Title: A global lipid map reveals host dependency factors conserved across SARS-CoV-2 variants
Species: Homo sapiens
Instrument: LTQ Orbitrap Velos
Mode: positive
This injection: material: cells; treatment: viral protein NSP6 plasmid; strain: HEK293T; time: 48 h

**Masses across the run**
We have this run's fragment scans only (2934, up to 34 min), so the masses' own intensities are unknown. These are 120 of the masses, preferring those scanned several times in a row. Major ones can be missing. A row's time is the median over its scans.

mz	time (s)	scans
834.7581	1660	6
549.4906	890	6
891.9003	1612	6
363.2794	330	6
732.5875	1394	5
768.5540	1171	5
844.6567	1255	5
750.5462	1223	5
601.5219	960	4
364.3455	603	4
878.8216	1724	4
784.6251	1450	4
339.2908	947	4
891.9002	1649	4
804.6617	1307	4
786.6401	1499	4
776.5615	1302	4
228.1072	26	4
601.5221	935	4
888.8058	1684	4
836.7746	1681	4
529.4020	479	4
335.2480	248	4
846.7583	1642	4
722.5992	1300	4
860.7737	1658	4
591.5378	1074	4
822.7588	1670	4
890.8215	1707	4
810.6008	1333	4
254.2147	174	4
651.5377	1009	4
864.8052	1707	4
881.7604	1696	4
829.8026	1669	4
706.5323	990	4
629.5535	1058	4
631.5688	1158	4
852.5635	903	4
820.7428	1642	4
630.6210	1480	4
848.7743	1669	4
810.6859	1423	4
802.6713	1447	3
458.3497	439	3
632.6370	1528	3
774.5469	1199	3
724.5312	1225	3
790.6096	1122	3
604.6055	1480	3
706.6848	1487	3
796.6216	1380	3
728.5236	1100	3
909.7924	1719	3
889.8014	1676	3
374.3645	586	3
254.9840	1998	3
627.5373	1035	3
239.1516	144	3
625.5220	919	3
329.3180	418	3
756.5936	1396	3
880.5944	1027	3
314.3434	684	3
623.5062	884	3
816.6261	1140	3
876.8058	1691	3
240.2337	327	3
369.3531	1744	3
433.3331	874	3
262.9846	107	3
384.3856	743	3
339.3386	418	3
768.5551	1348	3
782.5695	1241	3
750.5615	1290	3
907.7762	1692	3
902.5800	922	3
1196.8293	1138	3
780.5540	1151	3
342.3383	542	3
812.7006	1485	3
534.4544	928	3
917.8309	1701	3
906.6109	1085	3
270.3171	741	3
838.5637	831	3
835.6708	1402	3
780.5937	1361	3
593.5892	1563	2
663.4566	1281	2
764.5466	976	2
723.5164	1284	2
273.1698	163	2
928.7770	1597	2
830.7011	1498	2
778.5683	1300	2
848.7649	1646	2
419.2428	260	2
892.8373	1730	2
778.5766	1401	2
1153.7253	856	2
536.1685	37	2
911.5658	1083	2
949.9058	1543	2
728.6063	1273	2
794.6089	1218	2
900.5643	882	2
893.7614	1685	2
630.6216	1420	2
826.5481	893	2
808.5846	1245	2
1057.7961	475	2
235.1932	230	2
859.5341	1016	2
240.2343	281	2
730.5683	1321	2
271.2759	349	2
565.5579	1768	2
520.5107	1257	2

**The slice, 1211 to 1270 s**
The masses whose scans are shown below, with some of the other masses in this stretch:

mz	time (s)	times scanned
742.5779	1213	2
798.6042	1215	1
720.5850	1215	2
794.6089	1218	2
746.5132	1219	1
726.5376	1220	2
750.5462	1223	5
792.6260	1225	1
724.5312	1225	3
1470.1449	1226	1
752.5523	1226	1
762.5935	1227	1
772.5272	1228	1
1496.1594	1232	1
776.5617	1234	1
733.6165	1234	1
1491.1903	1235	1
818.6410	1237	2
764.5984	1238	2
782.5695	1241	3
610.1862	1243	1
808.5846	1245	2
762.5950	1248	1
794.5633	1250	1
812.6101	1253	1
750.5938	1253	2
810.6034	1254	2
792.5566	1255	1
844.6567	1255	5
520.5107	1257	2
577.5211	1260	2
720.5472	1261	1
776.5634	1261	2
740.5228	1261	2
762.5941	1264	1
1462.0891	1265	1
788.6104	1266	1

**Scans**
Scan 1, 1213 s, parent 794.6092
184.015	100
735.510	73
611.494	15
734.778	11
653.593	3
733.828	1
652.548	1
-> C46H85NO7P+; most likely C46H84NO7P as [M+H]+. No structure assigned. Class: Glycerophospholipids. This scan alone may not settle the call.

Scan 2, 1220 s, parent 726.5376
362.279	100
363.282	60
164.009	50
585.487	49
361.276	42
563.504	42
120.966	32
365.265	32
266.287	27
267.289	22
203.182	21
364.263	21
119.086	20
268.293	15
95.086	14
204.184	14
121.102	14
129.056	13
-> Best ion formula, uncertain: C41H75NO7P+. The selected precursor is its M+2 isotope peak.

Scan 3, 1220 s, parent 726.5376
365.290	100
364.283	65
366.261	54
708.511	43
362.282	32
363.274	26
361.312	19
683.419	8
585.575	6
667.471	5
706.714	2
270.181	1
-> Best ion formula, uncertain: C41H75NO7P+. The selected precursor is its M+2 isotope peak.

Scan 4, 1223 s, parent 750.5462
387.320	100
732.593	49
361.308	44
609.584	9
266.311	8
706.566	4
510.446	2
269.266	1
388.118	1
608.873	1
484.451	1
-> Likely the lipid PE 38:4 (C43H78NO8P, [M+H-H2O]+).

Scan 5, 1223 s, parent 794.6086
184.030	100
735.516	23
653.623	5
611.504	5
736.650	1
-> Likely the lipid PC 38:3 (C46H86NO8P, [M+H-H2O]+). This scan alone may not settle the call.
Assigned peaks:
184.030 = C8H9O3P+•
611.504 = C33H72O7P+

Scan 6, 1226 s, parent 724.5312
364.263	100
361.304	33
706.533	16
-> Best ion formula, uncertain: C41H75NO7P+. Class: Glycerophospholipids.
Assigned peaks:
364.263 = C18H39NO4P+

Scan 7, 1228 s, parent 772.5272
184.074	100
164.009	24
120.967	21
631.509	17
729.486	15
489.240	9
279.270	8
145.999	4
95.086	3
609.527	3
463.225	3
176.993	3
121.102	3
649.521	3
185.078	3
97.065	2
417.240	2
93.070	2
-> Best ion formula, uncertain: C43H76NNaO7P+.
Assigned peaks:
145.999 = C2H6NNaO3P+
164.009 = C2H8NNaO4P+
279.270 = C19H35O+
489.240 = C25H39NaO6P+
631.509 = C41H68NaO3+
729.486 = C41H71NaO7P+ (C2H5N lost)

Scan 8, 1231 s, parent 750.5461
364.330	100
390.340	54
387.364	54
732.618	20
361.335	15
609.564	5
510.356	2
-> Best ion formula, uncertain: C43H77NO7P+. Class: Glycerophospholipids. This scan alone may not settle the call.
Assigned peaks:
361.335 = C24H43NO+•
387.364 = C27H47O+
390.340 = C25H44NO2+
609.564 = C42H73O2+

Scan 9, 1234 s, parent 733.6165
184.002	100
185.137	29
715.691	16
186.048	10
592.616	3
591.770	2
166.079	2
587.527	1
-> Best ion formula, uncertain: C41H84N2O6P+. The selected precursor is its M+2 isotope peak.

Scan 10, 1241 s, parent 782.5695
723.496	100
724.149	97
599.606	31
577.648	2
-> Likely the lipid PC O-34:2;O (C42H82NO8P, [M+Na]+).

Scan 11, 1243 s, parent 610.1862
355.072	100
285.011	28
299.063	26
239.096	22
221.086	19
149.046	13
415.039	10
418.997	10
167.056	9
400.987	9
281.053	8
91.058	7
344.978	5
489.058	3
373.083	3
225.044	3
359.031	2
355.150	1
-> Likely siloxane background ion.

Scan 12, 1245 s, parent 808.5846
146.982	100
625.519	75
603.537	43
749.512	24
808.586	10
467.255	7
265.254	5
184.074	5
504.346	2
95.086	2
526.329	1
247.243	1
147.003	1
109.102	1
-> Ion formula C44H84NNaO8P+; adduct and structure open.
Assigned peaks:
146.982 = C2H5NaO4P+
265.254 = C18H33O+
467.255 = C23H41NaO6P+
749.512 = C41H75NaO8P+ (C3H9N lost)
808.586 = C44H84NNaO8P+ (precursor)

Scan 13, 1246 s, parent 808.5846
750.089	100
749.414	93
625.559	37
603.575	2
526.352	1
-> Ion formula C44H84NNaO8P+; adduct and structure open. This scan alone may not settle the call. Much of the strong signal is not assigned to this ion.

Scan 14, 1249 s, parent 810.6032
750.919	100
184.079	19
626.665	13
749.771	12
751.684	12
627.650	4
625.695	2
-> Ion formula C46H85NO8P+; adduct and structure open. Much of the strong signal is not assigned to this ion.

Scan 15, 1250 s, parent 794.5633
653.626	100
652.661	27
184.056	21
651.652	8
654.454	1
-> Best ion formula, uncertain: C45H79NO8P+. The selected precursor is its M+2 isotope peak.

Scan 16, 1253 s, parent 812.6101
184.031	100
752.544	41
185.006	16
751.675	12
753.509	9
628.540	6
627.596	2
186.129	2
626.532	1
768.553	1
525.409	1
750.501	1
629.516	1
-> Best ion formula, uncertain: C46H85NO8P+. The selected precursor is its M+2 isotope peak.

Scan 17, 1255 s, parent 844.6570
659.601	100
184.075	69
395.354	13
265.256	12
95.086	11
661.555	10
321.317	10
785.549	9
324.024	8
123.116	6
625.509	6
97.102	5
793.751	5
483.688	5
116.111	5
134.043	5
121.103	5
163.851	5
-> By mass alone: 97.102 C7H13+, 95.086 C7H11+. Formula: undetermined. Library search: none.

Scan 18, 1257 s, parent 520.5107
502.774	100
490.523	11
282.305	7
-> Best ion formula, uncertain: C34H66NO2+. Much of the strong signal is not assigned to this ion.

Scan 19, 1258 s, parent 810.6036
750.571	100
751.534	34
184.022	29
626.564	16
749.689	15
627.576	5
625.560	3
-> Best ion formula, uncertain: C46H85NO8P+. This scan alone may not settle the call. Much of the strong signal is not assigned to this ion.

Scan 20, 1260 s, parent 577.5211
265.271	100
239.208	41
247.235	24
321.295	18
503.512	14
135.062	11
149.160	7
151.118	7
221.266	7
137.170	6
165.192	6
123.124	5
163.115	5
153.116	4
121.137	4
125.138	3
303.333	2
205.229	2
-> Ion formula C37H69O4+; adduct and structure open. This scan alone may not settle the call. Much of the strong signal is not assigned to this ion.

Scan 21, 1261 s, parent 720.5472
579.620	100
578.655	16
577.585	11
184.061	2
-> Best ion formula, uncertain: C39H77NO8P+. The selected precursor is its M+2 isotope peak.

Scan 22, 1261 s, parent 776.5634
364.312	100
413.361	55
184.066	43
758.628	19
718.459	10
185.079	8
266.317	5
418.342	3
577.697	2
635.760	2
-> Likely the lipid PE 40:5 (C45H80NO8P, [M+H-H2O]+). This scan alone may not settle the call.

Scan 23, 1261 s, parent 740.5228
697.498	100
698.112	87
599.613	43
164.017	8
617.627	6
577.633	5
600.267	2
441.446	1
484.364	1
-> Ion formula C39H76NNaO8P+; adduct and structure open. This scan alone may not settle the call. Much of the strong signal is not assigned to this ion.

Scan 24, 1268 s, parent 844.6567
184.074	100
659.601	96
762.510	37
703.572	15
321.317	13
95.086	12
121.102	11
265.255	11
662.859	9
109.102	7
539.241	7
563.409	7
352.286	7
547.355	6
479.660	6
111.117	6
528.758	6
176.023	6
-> By mass alone: 121.102 C9H13+, 111.117 C8H15+, 109.102 C8H13+, 95.086 C7H11+. Formula: undetermined. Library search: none.

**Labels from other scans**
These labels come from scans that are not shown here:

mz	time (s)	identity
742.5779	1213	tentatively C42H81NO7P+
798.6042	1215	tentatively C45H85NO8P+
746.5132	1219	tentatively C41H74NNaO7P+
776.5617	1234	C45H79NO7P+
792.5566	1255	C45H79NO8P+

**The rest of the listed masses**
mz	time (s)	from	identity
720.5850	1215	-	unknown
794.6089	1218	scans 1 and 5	likely PC 38:3, C46H86NO8P [M+H-H2O]+
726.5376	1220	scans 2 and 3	perhaps an isotope peak of C41H75NO7P+
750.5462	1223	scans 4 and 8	likely PE 38:4, C43H78NO8P [M+H-H2O]+
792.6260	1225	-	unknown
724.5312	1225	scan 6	tentatively C41H75NO7P+
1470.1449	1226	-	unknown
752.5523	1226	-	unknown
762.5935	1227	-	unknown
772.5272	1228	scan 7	tentatively C43H76NNaO7P+
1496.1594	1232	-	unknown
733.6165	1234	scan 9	perhaps an isotope peak of C41H84N2O6P+
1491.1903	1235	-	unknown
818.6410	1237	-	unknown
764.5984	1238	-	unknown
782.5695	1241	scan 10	likely PC O-34:2;O, C42H82NO8P [M+Na]+
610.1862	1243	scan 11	probably a siloxane background ion
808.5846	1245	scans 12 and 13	C44H84NNaO8P+
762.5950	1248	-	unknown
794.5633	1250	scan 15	perhaps an isotope peak of C45H79NO8P+
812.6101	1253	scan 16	perhaps an isotope peak of C46H85NO8P+
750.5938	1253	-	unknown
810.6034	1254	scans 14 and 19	probably C46H85NO8P+ (the spectrum may be mixed)
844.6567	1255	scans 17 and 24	unknown
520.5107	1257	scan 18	tentatively C34H66NO2+ (the spectrum may be mixed)
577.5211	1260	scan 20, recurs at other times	probably C37H69O4+ (the spectrum may be mixed) (perhaps background, or a peak's tail)
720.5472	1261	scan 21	perhaps an isotope peak of C39H77NO8P+
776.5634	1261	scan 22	likely PE 40:5, C45H80NO8P [M+H-H2O]+
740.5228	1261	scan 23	probably C39H76NNaO8P+ (the spectrum may be mixed)
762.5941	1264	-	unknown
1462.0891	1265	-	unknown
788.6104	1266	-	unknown